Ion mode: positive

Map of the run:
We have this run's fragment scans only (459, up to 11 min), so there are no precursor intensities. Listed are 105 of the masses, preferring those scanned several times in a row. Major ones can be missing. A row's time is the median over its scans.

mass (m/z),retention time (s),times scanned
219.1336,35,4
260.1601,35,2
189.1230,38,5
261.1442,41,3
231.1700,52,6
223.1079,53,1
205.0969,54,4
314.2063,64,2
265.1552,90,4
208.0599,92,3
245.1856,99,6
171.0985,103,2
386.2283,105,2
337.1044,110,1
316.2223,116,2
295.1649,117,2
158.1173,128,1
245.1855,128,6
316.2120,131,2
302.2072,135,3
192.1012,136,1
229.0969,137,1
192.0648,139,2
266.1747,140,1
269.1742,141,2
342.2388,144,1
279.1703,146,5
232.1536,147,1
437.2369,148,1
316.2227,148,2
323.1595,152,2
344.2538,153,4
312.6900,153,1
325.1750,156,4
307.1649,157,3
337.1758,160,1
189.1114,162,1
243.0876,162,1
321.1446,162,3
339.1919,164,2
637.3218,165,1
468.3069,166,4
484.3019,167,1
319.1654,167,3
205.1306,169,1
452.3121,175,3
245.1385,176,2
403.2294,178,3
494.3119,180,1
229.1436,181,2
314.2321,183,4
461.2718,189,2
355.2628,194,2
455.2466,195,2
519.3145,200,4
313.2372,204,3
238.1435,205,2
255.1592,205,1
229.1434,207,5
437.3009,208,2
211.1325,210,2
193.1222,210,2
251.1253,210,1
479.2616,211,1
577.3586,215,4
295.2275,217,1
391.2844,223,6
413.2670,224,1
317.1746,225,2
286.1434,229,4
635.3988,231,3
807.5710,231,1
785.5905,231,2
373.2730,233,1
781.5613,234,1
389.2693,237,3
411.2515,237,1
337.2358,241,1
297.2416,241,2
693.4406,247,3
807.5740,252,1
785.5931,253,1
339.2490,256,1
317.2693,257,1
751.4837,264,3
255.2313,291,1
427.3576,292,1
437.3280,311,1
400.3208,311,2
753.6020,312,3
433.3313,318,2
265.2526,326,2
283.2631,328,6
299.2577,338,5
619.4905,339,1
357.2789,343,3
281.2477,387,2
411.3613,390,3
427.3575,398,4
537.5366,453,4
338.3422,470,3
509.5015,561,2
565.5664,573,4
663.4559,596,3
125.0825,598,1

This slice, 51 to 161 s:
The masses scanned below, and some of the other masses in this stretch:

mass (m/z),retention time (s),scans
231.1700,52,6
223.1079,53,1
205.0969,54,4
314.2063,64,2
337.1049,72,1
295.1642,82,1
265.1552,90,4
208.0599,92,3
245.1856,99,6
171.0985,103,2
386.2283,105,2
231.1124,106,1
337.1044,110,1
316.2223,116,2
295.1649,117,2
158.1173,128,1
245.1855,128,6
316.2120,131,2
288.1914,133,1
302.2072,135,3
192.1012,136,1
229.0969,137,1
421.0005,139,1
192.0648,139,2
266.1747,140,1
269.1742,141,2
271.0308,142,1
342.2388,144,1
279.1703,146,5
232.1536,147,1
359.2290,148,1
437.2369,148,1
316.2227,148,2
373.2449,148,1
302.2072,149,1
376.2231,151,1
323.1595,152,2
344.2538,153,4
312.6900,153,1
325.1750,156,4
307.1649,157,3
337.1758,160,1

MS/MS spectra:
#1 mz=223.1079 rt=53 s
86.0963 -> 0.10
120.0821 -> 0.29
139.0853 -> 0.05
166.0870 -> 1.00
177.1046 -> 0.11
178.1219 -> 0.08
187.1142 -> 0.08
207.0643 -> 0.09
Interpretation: Likely Glycyl-phenylalanine, NCC(=O)NC(Cc1ccccc1)C(=O)O or a close isomer (C11H14N2O3, [M+H]+). Likely class: Carboxylic acids and derivatives. This scan alone may not settle the call.
Peak assignments:
  86.0963 C5H12N+
  166.0870 C9H12NO2+ (C2H3NO lost)

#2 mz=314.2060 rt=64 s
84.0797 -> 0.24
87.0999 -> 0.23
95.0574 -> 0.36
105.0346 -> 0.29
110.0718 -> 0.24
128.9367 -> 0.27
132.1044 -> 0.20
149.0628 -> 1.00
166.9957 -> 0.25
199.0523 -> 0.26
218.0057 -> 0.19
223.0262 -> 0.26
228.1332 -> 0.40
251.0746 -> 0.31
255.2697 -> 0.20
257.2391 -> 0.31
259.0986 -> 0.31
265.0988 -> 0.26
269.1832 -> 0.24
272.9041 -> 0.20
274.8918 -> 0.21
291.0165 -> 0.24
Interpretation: Neutral losses: CH3NO to 269.1832. By mass alone: 84.0797 C5H10N+. Often a marker: 84.0797 (lysine or pipecolate immonium); isomers are possible.

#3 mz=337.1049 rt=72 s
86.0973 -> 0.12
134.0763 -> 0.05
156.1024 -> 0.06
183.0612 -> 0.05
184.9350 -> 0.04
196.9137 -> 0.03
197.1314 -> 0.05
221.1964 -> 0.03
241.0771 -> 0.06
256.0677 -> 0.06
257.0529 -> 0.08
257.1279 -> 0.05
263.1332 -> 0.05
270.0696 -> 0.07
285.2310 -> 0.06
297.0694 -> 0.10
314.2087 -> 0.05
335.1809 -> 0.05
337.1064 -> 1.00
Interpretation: By mass alone: 156.1024 C8H14NO2+, 86.0973 C5H12N+. Often a marker: 86.0973 (leucine or isoleucine immonium); isomers are possible.

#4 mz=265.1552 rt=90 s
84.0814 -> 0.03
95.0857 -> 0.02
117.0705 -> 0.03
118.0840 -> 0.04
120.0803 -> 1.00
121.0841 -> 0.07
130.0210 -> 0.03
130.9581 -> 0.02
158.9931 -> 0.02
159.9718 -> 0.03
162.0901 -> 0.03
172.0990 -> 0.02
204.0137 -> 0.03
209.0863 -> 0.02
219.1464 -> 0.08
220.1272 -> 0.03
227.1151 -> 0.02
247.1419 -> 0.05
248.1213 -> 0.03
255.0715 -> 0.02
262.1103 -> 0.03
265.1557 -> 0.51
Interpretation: Ion C14H21N2O3+, likely [M+H]+ of C14H20N2O3; structure open. This scan alone may not settle the call.
Peak assignments:
  120.0803 C8H10N+
  265.1557 precursor
Possible structures for C14H20N2O3 [M+H]+ (probability):
  Phenylalanylvaline, CC(C)C(NC(=O)C(N)Cc1ccccc1)C(=O)O, p=0.15
  something else, p=0.85

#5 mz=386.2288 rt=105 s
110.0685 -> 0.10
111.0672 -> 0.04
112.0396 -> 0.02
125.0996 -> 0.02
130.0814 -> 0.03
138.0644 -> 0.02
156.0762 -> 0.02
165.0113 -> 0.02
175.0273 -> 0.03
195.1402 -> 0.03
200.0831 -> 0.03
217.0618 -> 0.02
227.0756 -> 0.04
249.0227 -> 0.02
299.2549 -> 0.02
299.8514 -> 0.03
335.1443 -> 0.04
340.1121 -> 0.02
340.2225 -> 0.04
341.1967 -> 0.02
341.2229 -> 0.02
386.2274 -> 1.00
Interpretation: Neutral losses: CH2O2 to 340.2225. By mass alone: 156.0762 C6H10N3O2+, 112.0396 C5H6NO2+.

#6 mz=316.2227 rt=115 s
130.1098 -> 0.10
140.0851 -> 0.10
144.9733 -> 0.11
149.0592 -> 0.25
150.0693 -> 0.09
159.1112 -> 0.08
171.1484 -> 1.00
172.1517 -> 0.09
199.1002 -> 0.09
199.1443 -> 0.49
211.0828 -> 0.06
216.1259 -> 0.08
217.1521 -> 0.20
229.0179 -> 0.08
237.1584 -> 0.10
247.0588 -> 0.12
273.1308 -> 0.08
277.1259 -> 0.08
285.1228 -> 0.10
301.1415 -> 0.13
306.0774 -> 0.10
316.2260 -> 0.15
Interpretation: [M+H]+ of C15H29N3O4; a weak lead is CC(C)C(N)C(=O)NC(C(=O)NC(C(=O)O)C(C)C)C(C)C or something close to it.
Peak assignments:
  149.0592 C9H9O2+
  171.1484 C9H19N2O+
  199.1443 C10H19N2O2+
  237.1584 C13H21N2O2+
  316.2260 precursor

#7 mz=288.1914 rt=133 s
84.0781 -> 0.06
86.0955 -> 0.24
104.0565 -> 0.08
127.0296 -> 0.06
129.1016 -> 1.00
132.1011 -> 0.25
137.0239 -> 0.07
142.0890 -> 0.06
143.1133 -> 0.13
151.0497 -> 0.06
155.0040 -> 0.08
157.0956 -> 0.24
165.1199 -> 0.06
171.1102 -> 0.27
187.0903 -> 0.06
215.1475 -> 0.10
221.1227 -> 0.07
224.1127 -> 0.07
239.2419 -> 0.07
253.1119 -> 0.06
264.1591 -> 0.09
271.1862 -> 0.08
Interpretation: Ion C13H26N3O4+, likely [M+H]+ of C13H25N3O4; structure open. This scan alone may not settle the call.
Peak assignments:
  86.0955 C5H12N+
  129.1016 C6H13N2O+
  132.1011 C6H14NO2+
  137.0239 C7H5O3+
  151.0497 C7H7N2O2+
Possible structures for C13H25N3O4 [M+H]+ (probability):
  Gly-Val-Ile, CCC(C)C(NC(=O)C(NC(=O)CN)C(C)C)C(=O)O, p=0.13
  Val-Gly-Ile, CCC(C)C(NC(=O)CNC(=O)C(N)C(C)C)C(=O)O, p=0.10
  Gly-Val-Leu, CC(C)CC(NC(=O)C(NC(=O)CN)C(C)C)C(=O)O, p=0.06
  Gly-Ile-Val, CCC(C)C(NC(=O)CN)C(=O)NC(C(=O)O)C(C)C, p=0.04
  something else, p=0.67

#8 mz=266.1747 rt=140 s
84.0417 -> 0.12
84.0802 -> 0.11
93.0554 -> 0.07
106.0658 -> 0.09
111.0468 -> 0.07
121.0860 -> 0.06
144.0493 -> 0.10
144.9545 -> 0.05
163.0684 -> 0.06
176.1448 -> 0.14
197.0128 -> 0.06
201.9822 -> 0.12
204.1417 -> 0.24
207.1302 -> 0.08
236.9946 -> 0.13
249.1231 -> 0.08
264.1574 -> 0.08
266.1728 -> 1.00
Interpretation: Ion formula probably C15H24NO3+.

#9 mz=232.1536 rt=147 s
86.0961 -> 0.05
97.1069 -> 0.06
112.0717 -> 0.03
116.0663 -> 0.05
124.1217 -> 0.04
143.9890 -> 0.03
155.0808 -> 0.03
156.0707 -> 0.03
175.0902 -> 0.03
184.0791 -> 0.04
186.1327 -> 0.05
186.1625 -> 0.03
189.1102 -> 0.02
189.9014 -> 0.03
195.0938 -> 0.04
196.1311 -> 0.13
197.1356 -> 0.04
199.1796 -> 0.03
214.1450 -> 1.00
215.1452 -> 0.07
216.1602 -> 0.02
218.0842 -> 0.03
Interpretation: Ion formula probably C11H22NO4+.
Peak assignments:
  86.0961 C5H12N+
  214.1450 C11H20NO3+ (H2O lost)

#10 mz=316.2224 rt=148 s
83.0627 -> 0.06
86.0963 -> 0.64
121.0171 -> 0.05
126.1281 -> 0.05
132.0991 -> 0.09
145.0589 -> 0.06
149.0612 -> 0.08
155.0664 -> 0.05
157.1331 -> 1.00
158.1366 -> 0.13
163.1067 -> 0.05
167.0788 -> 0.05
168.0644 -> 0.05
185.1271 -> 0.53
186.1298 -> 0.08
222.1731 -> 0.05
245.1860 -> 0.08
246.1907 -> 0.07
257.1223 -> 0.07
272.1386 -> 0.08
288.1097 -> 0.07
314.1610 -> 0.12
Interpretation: Ion C15H30N3O4+, likely [M+H]+ of C15H29N3O4; structure open. This scan alone may not settle the call.
Peak assignments:
  86.0963 C5H12N+
  126.1281 C8H16N+
  157.1331 C8H17N2O+
  163.1067 C6H15N2O3+
  168.0644 C8H10NO3+
  185.1271 C9H17N2O2+
  245.1860 C12H25N2O3+ (C3H5NO lost)

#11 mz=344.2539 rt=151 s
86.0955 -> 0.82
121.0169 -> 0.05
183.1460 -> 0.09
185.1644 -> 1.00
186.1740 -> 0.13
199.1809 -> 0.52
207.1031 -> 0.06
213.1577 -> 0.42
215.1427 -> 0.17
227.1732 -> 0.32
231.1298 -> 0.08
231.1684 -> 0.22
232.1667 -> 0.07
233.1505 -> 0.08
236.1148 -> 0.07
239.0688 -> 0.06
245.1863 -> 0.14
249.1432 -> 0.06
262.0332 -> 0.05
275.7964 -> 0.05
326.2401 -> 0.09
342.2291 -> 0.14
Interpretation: Ion formula probably C17H34N3O4+. This scan alone may not settle the call.
Peak assignments:
  86.0955 C5H12N+
  185.1644 C10H21N2O+
  199.1809 C11H23N2O+
  215.1427 C15H19O+
  233.1505 C10H21N2O4+
  245.1863 C12H25N2O3+ (C5H9NO lost)

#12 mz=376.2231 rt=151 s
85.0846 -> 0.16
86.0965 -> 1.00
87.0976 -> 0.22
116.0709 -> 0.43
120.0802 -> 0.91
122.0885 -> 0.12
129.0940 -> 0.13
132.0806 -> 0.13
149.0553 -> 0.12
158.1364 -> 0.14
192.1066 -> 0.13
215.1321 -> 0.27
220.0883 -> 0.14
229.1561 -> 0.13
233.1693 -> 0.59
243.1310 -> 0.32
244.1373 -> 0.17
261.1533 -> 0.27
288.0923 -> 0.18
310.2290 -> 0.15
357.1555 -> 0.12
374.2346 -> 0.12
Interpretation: Ion C20H30N3O4+, likely [M+H]+ of C20H29N3O4; structure open.

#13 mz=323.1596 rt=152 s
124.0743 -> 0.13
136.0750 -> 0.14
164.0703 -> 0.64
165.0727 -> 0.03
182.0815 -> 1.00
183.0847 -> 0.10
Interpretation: Ion formula probably C16H23N2O5+.
Peak assignments:
  136.0750 C8H10NO+
  164.0703 C9H10NO2+
  182.0815 C9H12NO3+

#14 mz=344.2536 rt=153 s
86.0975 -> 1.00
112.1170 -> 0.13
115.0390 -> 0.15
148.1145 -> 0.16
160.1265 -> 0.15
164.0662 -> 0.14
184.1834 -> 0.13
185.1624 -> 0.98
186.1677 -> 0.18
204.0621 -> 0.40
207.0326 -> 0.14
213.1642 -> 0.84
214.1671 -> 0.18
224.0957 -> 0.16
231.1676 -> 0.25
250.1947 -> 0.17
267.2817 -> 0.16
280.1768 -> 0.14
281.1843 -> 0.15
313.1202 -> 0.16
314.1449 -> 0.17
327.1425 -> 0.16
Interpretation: Ion formula probably C17H34N3O4+. This scan alone may not settle the call. Much of the strong signal is not assigned to this ion.

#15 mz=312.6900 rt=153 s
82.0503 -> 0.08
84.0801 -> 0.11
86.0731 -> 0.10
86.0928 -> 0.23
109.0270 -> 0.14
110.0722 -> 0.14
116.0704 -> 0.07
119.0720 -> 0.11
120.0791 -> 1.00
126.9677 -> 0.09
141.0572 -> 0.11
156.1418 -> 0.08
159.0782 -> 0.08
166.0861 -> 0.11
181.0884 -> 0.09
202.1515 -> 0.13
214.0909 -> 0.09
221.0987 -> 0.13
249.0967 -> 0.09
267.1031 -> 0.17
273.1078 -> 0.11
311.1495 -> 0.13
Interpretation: By mass alone: 84.0801 C5H10N+.

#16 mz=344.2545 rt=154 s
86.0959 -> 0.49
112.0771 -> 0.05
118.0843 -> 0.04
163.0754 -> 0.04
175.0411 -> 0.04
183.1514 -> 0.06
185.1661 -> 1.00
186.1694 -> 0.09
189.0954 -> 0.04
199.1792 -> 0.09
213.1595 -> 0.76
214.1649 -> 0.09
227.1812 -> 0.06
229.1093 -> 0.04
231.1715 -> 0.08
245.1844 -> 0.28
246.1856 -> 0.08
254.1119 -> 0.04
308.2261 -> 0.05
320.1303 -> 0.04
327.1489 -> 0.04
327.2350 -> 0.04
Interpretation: Ion C17H34N3O4+, likely [M+H]+ of C17H33N3O4; structure open. Likely class: Polypeptides. This scan alone may not settle the call.
Peak assignments:
  86.0959 C5H12N+
  163.0754 C10H11O2+
  199.1792 C11H23N2O+
  213.1595 C11H21N2O2+
  231.1715 C11H23N2O3+
  245.1844 C12H25N2O3+ (C5H9NO lost)

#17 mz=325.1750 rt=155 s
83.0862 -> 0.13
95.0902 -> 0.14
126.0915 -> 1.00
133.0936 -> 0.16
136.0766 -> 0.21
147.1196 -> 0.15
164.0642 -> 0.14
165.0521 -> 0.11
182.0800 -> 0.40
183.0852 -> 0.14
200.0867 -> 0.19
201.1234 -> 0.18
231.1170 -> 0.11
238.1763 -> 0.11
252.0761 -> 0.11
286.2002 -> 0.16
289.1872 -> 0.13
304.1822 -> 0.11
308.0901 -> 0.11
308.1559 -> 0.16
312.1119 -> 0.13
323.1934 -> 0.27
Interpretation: Ion formula probably C16H25N2O5+. This scan alone may not settle the call.

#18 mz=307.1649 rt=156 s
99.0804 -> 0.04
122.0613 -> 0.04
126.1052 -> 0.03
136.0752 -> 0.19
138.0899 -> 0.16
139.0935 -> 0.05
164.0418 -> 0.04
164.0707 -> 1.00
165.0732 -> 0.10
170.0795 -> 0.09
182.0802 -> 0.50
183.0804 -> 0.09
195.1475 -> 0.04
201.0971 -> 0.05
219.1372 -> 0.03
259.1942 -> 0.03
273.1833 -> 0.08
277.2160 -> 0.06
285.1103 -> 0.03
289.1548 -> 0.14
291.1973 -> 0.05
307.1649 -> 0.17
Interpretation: Ion C16H23N2O4+, likely [M+H]+ of C16H22N2O4; structure open. This scan alone may not settle the call.
Peak assignments:
  136.0752 C8H10NO+
  164.0707 C9H10NO2+
  182.0802 C9H12NO3+
  183.0804 C13H11O+
  289.1548 C16H21N2O3+ (H2O lost)
  307.1649 precursor

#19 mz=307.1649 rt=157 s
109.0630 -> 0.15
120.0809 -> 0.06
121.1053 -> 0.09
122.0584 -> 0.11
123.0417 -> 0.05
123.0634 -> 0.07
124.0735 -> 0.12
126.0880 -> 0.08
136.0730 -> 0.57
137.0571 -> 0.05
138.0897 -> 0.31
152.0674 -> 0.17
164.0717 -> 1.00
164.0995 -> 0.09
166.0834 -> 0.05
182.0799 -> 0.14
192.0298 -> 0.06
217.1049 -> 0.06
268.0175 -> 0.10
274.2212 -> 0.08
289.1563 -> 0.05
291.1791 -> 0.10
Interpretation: Ion formula probably C16H23N2O4+. This scan alone may not settle the call.

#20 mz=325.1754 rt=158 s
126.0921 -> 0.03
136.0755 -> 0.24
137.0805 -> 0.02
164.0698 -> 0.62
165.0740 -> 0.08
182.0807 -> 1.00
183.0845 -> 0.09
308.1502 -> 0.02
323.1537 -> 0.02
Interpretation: Ion C16H25N2O5+, likely [M+H]+ of C16H24N2O5; structure open. This scan alone may not settle the call.
Peak assignments:
  136.0755 C8H10NO+
  164.0698 C9H10NO2+
  182.0807 C9H12NO3+

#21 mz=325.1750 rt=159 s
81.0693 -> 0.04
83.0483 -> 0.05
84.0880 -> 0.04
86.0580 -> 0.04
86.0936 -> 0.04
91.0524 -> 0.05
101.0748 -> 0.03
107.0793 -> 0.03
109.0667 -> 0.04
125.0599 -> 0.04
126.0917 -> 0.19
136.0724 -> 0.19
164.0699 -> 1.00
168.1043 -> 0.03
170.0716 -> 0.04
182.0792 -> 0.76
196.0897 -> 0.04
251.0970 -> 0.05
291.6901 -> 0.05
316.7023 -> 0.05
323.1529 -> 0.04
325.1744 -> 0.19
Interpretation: Ion C16H25N2O5+, likely [M+H]+ of C16H24N2O5; structure open. This scan alone may not settle the call.
Peak assignments:
  83.0483 C5H7O+
  126.0917 C7H12NO+
  164.0699 C9H10NO2+
  325.1744 precursor

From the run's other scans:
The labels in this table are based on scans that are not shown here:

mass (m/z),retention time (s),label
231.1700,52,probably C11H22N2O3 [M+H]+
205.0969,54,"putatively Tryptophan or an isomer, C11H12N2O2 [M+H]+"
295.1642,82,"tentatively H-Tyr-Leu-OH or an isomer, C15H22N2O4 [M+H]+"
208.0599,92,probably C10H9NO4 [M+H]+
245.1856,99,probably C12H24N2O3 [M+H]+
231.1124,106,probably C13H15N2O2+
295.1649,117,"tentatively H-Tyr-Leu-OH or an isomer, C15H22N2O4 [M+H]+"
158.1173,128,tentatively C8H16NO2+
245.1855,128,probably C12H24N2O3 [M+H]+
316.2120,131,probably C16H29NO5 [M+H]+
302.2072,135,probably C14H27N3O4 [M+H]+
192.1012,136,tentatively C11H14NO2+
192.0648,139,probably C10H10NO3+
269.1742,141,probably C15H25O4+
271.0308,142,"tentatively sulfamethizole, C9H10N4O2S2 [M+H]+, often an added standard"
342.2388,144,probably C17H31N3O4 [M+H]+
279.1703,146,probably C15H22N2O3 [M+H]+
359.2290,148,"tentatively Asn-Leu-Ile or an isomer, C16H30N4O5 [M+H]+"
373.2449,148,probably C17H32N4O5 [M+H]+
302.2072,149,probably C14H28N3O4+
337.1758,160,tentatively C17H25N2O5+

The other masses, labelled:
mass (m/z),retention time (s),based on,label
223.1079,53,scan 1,"likely Glycyl-phenylalanine or an isomer, C11H14N2O3 [M+H]+"
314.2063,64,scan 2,not assigned
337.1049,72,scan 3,not assigned
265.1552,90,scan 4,probably C14H20N2O3 [M+H]+
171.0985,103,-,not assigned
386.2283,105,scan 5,not assigned
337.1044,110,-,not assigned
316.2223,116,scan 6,"tentatively CC(C)C(N)C(=O)NC(C(=O)NC(C(=O)O)C(C)C)C(C)C or an isomer, C15H29N3O4 [M+H]+"
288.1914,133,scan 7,probably C13H25N3O4 [M+H]+
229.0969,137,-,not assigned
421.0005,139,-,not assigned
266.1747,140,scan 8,tentatively C15H24NO3+
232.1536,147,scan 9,tentatively C11H22NO4+
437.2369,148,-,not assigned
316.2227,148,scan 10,probably C15H29N3O4 [M+H]+
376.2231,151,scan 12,probably C20H29N3O4 [M+H]+
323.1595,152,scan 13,tentatively C16H23N2O5+
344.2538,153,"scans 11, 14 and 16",probably C17H33N3O4 [M+H]+
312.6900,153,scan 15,not assigned
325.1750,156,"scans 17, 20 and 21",probably C16H24N2O5 [M+H]+
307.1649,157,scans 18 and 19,probably C16H22N2O4 [M+H]+